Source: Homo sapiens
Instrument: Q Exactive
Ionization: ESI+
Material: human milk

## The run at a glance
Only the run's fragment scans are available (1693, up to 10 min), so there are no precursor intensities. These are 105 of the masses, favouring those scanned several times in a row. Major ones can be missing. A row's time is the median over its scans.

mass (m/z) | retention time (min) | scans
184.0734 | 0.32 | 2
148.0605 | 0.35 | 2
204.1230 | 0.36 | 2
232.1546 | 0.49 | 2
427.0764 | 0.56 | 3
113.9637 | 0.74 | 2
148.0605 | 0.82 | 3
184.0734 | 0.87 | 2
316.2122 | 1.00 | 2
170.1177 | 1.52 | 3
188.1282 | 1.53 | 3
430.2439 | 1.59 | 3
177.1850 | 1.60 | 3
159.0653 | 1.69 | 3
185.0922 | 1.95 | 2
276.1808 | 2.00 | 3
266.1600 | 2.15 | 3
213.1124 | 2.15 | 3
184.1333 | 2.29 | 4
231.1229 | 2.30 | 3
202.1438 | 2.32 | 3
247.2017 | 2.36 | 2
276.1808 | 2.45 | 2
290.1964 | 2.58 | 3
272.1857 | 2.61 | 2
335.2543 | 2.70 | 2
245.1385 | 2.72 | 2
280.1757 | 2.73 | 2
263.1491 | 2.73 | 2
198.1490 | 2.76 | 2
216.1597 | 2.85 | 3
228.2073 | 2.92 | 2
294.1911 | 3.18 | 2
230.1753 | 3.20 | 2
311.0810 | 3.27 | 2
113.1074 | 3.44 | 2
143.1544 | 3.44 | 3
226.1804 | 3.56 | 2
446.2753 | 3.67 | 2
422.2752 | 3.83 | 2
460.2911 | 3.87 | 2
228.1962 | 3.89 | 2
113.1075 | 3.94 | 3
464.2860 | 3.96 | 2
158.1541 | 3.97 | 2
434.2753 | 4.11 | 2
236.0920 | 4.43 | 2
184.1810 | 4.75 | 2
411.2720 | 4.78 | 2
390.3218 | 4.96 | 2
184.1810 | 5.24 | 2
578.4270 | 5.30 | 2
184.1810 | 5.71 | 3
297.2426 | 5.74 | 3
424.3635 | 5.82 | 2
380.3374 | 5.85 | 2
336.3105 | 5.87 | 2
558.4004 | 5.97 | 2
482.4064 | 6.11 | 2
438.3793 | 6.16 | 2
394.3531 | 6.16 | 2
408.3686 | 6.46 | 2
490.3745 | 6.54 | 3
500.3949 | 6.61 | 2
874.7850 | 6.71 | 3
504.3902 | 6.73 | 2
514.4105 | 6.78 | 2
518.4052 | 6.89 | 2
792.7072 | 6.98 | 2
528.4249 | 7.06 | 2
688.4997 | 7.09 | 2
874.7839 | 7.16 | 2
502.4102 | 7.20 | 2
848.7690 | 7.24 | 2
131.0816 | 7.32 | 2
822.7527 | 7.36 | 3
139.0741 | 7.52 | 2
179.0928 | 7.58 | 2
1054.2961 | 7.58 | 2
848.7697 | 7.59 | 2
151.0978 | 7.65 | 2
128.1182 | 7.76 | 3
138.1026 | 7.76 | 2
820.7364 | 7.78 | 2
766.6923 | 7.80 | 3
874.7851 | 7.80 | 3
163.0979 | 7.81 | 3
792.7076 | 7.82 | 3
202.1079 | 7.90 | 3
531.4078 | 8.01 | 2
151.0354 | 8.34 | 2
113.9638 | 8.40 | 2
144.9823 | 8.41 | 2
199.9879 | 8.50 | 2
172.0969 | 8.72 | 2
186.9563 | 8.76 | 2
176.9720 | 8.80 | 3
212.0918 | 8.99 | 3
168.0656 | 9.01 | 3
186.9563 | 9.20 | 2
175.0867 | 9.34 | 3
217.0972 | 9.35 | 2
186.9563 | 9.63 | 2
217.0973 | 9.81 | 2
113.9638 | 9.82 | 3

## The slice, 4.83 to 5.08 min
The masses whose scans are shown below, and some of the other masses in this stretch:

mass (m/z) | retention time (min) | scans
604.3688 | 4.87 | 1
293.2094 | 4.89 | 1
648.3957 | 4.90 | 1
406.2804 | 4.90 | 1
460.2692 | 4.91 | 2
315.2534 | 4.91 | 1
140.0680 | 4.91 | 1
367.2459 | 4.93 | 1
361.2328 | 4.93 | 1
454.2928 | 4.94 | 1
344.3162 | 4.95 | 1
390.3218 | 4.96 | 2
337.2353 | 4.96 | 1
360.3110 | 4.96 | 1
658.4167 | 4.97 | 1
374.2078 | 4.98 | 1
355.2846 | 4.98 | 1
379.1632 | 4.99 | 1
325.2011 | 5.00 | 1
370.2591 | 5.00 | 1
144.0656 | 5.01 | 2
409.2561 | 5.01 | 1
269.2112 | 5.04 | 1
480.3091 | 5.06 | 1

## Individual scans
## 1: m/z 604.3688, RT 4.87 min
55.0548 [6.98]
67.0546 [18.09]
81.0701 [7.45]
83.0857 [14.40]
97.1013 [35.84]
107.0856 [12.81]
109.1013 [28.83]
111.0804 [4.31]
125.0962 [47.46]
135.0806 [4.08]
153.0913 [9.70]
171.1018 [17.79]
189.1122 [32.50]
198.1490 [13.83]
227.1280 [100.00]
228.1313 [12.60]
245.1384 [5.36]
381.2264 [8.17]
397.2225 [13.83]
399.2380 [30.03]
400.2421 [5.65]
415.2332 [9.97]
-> Best ion formula, uncertain: C30H54NO11+.
Peaks:
  m/z 415.2332 C21H35O8+
  m/z 399.2380 C21H35O7+
  m/z 397.2225 C21H33O7+
  m/z 381.2264 C21H33O6+
  m/z 245.1384 C12H21O5+
  m/z 227.1280 C12H19O4+
  m/z 198.1490 C11H20NO2+
  m/z 189.1122 C9H17O4+
  m/z 171.1018 C9H15O3+
  m/z 153.0913 C9H13O2+
  m/z 135.0806 C9H11O+
  m/z 125.0962 C8H13O+
  m/z 111.0804 C7H11O+
  m/z 109.1013 C8H13+
  m/z 107.0856 C8H11+
  m/z 97.1013 C7H13+
  m/z 83.0857 C6H11+
  m/z 81.0701 C6H9+
  m/z 67.0546 C5H7+
  m/z 55.0548 C4H7+

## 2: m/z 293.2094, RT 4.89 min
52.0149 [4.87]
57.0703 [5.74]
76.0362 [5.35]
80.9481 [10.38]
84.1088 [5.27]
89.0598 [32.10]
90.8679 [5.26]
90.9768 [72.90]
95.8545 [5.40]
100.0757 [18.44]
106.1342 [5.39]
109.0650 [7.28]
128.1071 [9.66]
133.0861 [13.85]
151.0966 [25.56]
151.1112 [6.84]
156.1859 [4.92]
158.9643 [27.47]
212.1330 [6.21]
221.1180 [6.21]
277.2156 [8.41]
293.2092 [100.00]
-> Low-mass fragments fit 133.0861 C6H13O3+, 128.1071 C7H14NO+, 109.0650 C7H9O+, 100.0757 C5H10NO+, 89.0598 C4H9O2+, 57.0703 C4H9+. Often a marker: 133.0861 (polyethylene glycol unit), 89.0598 (polyethylene glycol unit); isomers are possible. Formula: undetermined. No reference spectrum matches.

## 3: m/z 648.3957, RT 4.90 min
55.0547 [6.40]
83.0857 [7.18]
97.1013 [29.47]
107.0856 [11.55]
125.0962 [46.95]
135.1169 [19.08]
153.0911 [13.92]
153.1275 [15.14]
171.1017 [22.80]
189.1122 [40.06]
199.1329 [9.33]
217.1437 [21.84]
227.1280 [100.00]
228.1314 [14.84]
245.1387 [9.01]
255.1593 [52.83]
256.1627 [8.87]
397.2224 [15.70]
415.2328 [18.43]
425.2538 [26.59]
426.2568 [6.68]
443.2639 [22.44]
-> Best ion formula, uncertain: C32H58NO12+.
Peaks:
  m/z 443.2639 C23H39O8+
  m/z 425.2538 C23H37O7+
  m/z 415.2328 C21H35O8+
  m/z 397.2224 C21H33O7+
  m/z 255.1593 C14H23O4+
  m/z 245.1387 C12H21O5+
  m/z 227.1280 C12H19O4+
  m/z 217.1437 C11H21O4+
  m/z 199.1329 C11H19O3+
  m/z 189.1122 C9H17O4+
  m/z 171.1017 C9H15O3+
  m/z 153.1275 C10H17O+
  m/z 153.0911 C9H13O2+
  m/z 135.1169 C10H15+
  m/z 125.0962 C8H13O+
  m/z 107.0856 C8H11+
  m/z 97.1013 C7H13+
  m/z 83.0857 C6H11+
  m/z 55.0547 C4H7+

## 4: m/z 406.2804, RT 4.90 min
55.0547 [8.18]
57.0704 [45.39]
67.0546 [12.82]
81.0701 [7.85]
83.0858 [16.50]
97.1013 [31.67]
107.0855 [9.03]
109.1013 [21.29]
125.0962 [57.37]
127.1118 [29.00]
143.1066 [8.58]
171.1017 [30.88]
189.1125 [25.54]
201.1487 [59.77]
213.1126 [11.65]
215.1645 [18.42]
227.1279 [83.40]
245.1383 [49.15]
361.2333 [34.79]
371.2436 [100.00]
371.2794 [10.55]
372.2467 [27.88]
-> Best ion formula, uncertain: C20H40NO7+.
Peaks:
  m/z 371.2436 C20H35O6+ loss of H2O + NH3
  m/z 245.1383 C12H21O5+
  m/z 215.1645 C12H23O3+
  m/z 213.1126 C11H17O4+
  m/z 201.1487 C11H21O3+
  m/z 189.1125 C9H17O4+
  m/z 171.1017 C9H15O3+
  m/z 143.1066 C8H15O2+
  m/z 127.1118 C8H15O+
  m/z 125.0962 C8H13O+
  m/z 109.1013 C8H13+
  m/z 107.0855 C8H11+
  m/z 97.1013 C7H13+
  m/z 83.0858 C6H11+
  m/z 81.0701 C6H9+
  m/z 67.0546 C5H7+
  m/z 57.0704 C4H9+
  m/z 55.0547 C4H7+

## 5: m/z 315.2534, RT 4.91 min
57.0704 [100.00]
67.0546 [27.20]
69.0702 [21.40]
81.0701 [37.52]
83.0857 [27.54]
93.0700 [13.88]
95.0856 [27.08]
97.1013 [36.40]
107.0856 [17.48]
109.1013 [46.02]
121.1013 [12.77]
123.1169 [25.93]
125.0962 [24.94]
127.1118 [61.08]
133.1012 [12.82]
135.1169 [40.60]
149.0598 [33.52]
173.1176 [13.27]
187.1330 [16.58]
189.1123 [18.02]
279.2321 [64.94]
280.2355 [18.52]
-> Tentatively the lipid FA 18:1;O2 (C18H34O4, [M+H]+). (p = 0.55).
Peaks:
  m/z 279.2321 C18H31O2+ loss of 2 H2O
  m/z 189.1123 C9H17O4+
  m/z 187.1330 C10H19O3+
  m/z 173.1176 C9H17O3+
  m/z 135.1169 C10H15+
  m/z 133.1012 C10H13+
  m/z 127.1118 C8H15O+
  m/z 125.0962 C8H13O+
  m/z 123.1169 C9H15+
  m/z 121.1013 C9H13+
  m/z 109.1013 C8H13+
  m/z 107.0856 C8H11+
  m/z 97.1013 C7H13+
  m/z 95.0856 C7H11+
  m/z 93.0700 C7H9+
  m/z 83.0857 C6H11+
  m/z 81.0701 C6H9+
  m/z 69.0702 C5H9+
  m/z 67.0546 C5H7+
  m/z 57.0704 C4H9+

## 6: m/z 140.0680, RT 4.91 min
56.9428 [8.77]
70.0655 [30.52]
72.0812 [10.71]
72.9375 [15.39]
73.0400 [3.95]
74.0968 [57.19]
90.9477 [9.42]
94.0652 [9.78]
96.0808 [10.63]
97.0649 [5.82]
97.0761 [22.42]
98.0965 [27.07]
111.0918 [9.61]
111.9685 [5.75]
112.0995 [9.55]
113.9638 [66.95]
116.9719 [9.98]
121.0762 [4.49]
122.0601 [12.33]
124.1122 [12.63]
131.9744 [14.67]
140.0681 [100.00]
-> Low-mass fragments fit 73.0400 C2H5N2O+, 72.0812 C4H10N+, 70.0655 C4H8N+. Often a marker: 70.0655 (proline immonium); isomers are possible. Formula: undetermined. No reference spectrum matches.

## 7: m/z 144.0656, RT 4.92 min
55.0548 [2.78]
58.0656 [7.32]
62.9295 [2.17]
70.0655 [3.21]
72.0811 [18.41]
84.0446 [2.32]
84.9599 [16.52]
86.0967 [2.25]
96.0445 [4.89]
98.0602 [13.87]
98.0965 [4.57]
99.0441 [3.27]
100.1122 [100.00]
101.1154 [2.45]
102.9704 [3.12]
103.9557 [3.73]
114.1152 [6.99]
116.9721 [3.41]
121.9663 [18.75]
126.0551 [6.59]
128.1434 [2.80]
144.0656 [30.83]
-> Composition C6H10NO3+; not identified further. This ion alone may not settle the call. Much of the strong signal is not assigned to this ion.

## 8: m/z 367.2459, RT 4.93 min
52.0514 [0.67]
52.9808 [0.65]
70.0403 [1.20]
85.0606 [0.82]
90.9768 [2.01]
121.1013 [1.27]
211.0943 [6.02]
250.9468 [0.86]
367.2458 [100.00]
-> Ion C19H36NaO5+, likely [M+Na]+ of C19H36O5; structure open. This ion alone may not settle the call. (p = 0.85).
Peaks:
  m/z 367.2458 C19H36NaO5+ precursor
  m/z 211.0943 C9H16NaO4+
  m/z 121.1013 C9H13+

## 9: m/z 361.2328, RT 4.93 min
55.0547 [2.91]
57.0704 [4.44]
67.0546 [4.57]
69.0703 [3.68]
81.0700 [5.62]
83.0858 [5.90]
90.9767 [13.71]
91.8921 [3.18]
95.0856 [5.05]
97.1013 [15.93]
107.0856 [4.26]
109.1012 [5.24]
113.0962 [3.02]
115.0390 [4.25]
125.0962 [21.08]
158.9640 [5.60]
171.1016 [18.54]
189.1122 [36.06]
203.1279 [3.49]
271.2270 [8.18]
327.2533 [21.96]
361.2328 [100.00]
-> Low-mass fragments fit 171.1016 C9H15O3+, 125.0962 C8H13O+, 115.0390 C5H7O3+, 113.0962 C7H13O+, 109.1012 C8H13+, 107.0856 C8H11+, 97.1013 C7H13+, 95.0856 C7H11+, 83.0858 C6H11+, 81.0700 C6H9+, 69.0703 C5H9+, 67.0546 C5H7+, 57.0704 C4H9+, 55.0547 C4H7+. Formula: undetermined. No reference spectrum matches.

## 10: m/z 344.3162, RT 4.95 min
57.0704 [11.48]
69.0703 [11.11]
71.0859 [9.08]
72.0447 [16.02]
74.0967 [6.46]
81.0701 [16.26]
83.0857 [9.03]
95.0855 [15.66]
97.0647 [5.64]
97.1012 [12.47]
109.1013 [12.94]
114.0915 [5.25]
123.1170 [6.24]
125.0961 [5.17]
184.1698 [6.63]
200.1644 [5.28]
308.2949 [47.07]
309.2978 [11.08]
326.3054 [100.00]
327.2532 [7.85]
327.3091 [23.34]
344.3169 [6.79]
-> Ion C20H42NO3+, likely [M+H]+ of C20H41NO3; structure open. (p = 0.92).
Peaks:
  m/z 344.3169 C20H42NO3+ precursor
  m/z 326.3054 C20H40NO2+ loss of H2O
  m/z 308.2949 C20H38NO+ loss of 2 H2O
  m/z 200.1644 C11H22NO2+
  m/z 184.1698 C11H22NO+
  m/z 125.0961 C8H13O+
  m/z 123.1170 C9H15+
  m/z 114.0915 C6H12NO+
  m/z 109.1013 C8H13+
  m/z 97.1012 C7H13+
  m/z 97.0647 C6H9O+
  m/z 95.0855 C7H11+
  m/z 83.0857 C6H11+
  m/z 81.0701 C6H9+
  m/z 74.0967 C4H12N+
  m/z 72.0447 C3H6NO+
  m/z 71.0859 C5H11+
  m/z 69.0703 C5H9+
  m/z 57.0704 C4H9+
Possible structures for C20H41NO3 [M+H]+ (probability):
  0.16 9,10-dihydroxy-N,N-dimethyloctadecanamide, CCCCCCCCC(O)C(O)CCCCCCCC(=O)N(C)C
  0.84 something else

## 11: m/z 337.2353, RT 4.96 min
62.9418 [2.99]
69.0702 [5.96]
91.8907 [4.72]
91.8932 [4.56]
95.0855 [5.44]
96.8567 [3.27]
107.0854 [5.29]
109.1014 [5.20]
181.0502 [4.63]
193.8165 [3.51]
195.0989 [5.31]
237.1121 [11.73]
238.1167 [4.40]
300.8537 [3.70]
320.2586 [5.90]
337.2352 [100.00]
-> Elutes with scan 5, and the two masses fit one molecule, C18H34O4, as [M+H]+ there and [M+Na]+ here. The ion is then C18H34NaO4+.

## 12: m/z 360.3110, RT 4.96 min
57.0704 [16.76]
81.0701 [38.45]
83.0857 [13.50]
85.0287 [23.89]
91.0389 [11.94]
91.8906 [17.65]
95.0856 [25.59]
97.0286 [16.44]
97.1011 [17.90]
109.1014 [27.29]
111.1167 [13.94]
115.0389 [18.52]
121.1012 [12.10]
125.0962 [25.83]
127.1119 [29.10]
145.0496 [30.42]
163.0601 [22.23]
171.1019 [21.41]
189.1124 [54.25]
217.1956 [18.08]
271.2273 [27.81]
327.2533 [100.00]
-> Candidate ion formulas, none certain: C20H42NO4+ 0.67. If C20H42NO4+: peaks explained: 271.2273 C16H31O3+, 189.1124 C9H17O4+, 171.1019 C9H15O3+, 145.0496 C6H9O4+, 127.1119 C8H15O+, 125.0962 C8H13O+, 121.1012 C9H13+, 115.0389 C5H7O3+, 111.1167 C8H15+, 109.1014 C8H13+, 97.1011 C7H13+, 97.0286 C5H5O2+, 95.0856 C7H11+, 91.0389 C3H7O3+, 85.0287 C4H5O2+, 83.0857 C6H11+, 81.0701 C6H9+, 57.0704 C4H9+. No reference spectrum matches.

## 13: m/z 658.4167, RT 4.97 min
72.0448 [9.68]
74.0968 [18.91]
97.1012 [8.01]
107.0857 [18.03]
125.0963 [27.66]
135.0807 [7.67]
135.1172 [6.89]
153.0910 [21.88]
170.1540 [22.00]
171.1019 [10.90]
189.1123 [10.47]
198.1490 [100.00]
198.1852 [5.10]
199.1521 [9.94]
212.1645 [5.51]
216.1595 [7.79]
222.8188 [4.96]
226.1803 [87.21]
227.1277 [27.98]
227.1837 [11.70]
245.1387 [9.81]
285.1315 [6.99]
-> Candidate ion formulas, none certain: C34H60NO11+ 0.71. If C34H60NO11+: assigned ions: 245.1387 C12H21O5+, 227.1277 C12H19O4+, 226.1803 C13H24NO2+, 216.1595 C11H22NO3+, 212.1645 C12H22NO2+, 198.1852 C12H24NO+, 198.1490 C11H20NO2+, 189.1123 C9H17O4+, 171.1019 C9H15O3+, 170.1540 C10H20NO+, 153.0910 C9H13O2+, 135.1172 C10H15+, 135.0807 C9H11O+, 125.0963 C8H13O+, 107.0857 C8H11+, 97.1012 C7H13+. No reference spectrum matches.

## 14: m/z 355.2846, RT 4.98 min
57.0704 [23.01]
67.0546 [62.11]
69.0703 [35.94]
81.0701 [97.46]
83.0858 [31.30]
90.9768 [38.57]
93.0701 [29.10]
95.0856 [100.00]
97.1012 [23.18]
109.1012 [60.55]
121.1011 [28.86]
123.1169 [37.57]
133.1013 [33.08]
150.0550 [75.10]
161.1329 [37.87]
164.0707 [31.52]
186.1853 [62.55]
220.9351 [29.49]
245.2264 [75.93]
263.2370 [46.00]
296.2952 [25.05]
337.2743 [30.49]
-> Ion C21H39O4+, likely [M+H]+ of C21H38O4; structure open. (p = 0.93).
Peaks:
  m/z 337.2743 C21H37O3+ loss of H2O
  m/z 263.2370 C18H31O+ loss of C3H8O3
  m/z 245.2264 C18H29+
  m/z 161.1329 C12H17+
  m/z 133.1013 C10H13+
  m/z 123.1169 C9H15+
  m/z 121.1011 C9H13+
  m/z 109.1012 C8H13+
  m/z 97.1012 C7H13+
  m/z 95.0856 C7H11+
  m/z 93.0701 C7H9+
  m/z 83.0858 C6H11+
  m/z 81.0701 C6H9+
  m/z 69.0703 C5H9+
  m/z 67.0546 C5H7+
  m/z 57.0704 C4H9+

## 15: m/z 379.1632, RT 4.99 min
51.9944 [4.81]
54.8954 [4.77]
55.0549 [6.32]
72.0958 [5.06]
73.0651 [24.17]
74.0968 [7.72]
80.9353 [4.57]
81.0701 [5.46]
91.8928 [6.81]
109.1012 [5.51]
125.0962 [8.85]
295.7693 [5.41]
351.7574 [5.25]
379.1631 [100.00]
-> Best ion formula, uncertain: C20H24N2NaO4+. This scan alone may not settle the call. (p = 0.80).
Peaks:
  m/z 379.1631 C20H24N2NaO4+ precursor
  m/z 125.0962 C8H13O+
  m/z 109.1012 C8H13+
  m/z 81.0701 C6H9+
  m/z 74.0968 C4H12N+
  m/z 73.0651 C4H9O+
  m/z 55.0549 C4H7+
  m/z 51.9944 C3O+•

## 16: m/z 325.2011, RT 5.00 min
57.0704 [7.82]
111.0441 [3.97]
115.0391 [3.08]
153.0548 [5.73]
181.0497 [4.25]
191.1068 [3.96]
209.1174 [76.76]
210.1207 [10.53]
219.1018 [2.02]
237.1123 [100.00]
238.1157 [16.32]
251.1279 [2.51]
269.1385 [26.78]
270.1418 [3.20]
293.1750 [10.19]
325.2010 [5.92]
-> Ion C18H29O5+, likely [M+H]+ of C18H28O5; structure open. (p = 0.83).
Peaks:
  m/z 325.2010 C18H29O5+ precursor
  m/z 293.1750 C17H25O4+ loss of CH4O
  m/z 269.1385 C14H21O5+ loss of C4H8
  m/z 237.1123 C13H17O4+ loss of C5H12O
  m/z 209.1174 C12H17O3+
  m/z 181.0497 C9H9O4+
  m/z 153.0548 C8H9O3+
  m/z 57.0704 C4H9+

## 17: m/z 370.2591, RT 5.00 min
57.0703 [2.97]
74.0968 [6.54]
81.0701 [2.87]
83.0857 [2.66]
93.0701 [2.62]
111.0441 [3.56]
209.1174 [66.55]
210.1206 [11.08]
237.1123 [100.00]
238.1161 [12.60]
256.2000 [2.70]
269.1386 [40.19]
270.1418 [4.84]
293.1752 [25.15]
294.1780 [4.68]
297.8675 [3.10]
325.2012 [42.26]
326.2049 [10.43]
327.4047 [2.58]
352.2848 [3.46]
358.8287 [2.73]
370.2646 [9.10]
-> Best ion formula, uncertain: C20H36NO5+. (p = 0.60).
Peaks:
  m/z 325.2012 C18H29O5+ loss of C2H7N
  m/z 293.1752 C17H25O4+
  m/z 269.1386 C14H21O5+
  m/z 209.1174 C12H17O3+

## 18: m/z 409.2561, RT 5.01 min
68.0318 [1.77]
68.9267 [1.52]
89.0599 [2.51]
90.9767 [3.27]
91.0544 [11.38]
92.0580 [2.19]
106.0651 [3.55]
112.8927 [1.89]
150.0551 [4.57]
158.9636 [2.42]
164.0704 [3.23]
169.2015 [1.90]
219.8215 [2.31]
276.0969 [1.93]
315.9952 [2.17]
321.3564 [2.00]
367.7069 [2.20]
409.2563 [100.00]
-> Low-mass fragments fit 106.0651 C7H8N+, 91.0544 C7H7+, 89.0599 C4H9O2+. Often a marker: 91.0544 (benzyl or tropylium), 89.0599 (polyethylene glycol unit); isomers are possible. Formula: undetermined. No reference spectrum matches.

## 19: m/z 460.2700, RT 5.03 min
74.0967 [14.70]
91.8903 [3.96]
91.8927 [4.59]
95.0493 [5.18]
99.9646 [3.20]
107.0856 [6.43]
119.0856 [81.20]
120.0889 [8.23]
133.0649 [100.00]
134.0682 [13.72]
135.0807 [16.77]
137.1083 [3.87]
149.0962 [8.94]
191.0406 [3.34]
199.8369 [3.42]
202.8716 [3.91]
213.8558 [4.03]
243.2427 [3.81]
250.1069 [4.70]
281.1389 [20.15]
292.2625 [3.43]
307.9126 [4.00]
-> Ion C26H38NO6+, likely [M+NH4]+ of C26H34O6; structure open. (p = 0.78).
Peaks:
  m/z 281.1389 C15H21O5+
  m/z 250.1069 C13H16NO4+
  m/z 149.0962 C10H13O+
  m/z 135.0807 C9H11O+
  m/z 133.0649 C9H9O+
  m/z 119.0856 C9H11+
  m/z 107.0856 C8H11+
  m/z 95.0493 C6H7O+

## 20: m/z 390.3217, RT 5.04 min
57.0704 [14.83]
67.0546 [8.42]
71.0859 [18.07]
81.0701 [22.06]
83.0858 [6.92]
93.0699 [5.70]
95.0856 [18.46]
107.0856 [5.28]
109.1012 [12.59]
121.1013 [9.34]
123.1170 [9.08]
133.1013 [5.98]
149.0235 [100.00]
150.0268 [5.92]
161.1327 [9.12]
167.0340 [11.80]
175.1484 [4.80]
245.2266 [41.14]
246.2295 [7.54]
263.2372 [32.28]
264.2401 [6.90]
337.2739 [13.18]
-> Composition C21H44NO5+; not identified further. (p = 0.99). Class: Fatty Acyls.
Peaks:
  m/z 337.2739 C21H37O3+ loss of 2 H2O + NH3
  m/z 263.2372 C18H31O+
  m/z 245.2266 C18H29+
  m/z 175.1484 C13H19+
  m/z 161.1327 C12H17+
  m/z 133.1013 C10H13+
  m/z 123.1170 C9H15+
  m/z 121.1013 C9H13+
  m/z 109.1012 C8H13+
  m/z 107.0856 C8H11+
  m/z 95.0856 C7H11+
  m/z 93.0699 C7H9+
  m/z 83.0858 C6H11+
  m/z 81.0701 C6H9+
  m/z 71.0859 C5H11+
  m/z 67.0546 C5H7+
  m/z 57.0704 C4H9+

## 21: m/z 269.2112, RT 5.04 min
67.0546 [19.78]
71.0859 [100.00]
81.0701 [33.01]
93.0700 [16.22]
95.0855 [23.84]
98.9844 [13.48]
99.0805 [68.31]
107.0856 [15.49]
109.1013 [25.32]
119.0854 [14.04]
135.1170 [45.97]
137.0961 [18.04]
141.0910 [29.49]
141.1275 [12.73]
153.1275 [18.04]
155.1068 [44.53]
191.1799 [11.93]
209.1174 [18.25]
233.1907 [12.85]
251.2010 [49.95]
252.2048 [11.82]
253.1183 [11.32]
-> Composition C16H29O3+; not identified further. (p = 0.97).
Peaks:
  m/z 251.2010 C16H27O2+ loss of H2O
  m/z 233.1907 C16H25O+ loss of 2 H2O
  m/z 191.1799 C14H23+ loss of C2H6O3
  m/z 155.1068 C9H15O2+
  m/z 153.1275 C10H17O+
  m/z 141.1275 C9H17O+
  m/z 141.0910 C8H13O2+
  m/z 137.0961 C9H13O+
  m/z 135.1170 C10H15+
  m/z 119.0854 C9H11+
  m/z 109.1013 C8H13+
  m/z 107.0856 C8H11+
  m/z 99.0805 C6H11O+
  m/z 95.0855 C7H11+
  m/z 93.0700 C7H9+
  m/z 81.0701 C6H9+
  m/z 71.0859 C5H11+
  m/z 67.0546 C5H7+

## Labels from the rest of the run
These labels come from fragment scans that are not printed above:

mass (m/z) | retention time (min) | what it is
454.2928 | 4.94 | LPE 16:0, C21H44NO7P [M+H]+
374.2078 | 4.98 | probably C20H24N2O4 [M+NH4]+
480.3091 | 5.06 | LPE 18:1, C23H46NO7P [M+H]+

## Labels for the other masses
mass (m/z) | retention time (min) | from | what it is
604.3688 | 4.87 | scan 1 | tentatively C30H54NO11+
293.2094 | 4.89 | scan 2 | not assigned
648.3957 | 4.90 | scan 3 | tentatively C32H58NO12+
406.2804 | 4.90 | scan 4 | tentatively C20H40NO7+
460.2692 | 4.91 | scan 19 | probably C26H34O6 [M+NH4]+
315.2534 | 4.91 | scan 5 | tentatively FA 18:1;O2, C18H34O4 [M+H]+
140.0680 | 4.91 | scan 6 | not assigned
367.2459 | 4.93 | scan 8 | probably C19H36O5 [M+Na]+
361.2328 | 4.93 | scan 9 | not assigned
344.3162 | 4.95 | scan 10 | probably C20H41NO3 [M+H]+
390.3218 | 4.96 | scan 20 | C21H44NO5+
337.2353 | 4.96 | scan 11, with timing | probably [M+Na]+ of the molecule that gives 315.2534 (tentatively FA 18:1;O2)
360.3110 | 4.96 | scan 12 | not assigned
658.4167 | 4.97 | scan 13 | not assigned
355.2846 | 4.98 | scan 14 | probably C21H38O4 [M+H]+
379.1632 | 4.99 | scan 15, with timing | probably [M+Na]+ of the molecule that gives 374.2078 (C20H24N2O4)
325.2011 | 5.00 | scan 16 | probably C18H28O5 [M+H]+
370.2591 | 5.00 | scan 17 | tentatively C20H36NO5+
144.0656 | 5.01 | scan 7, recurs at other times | probably C6H10NO3+ (the spectrum may be mixed) (perhaps background, or a peak's tail)
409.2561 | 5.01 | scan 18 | not assigned
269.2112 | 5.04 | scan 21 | C16H29O3+

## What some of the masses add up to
- At 4.91 min, 2 masses probably come from one molecule, tentatively FA 18:1;O2 (C18H34O4): 315.2534 [M+H]+ and 337.2353 [M+Na]+.
- At 4.98 min, 2 masses probably come from one molecule, C20H24N2O4: 374.2078 [M+NH4]+ and 379.1632 [M+Na]+.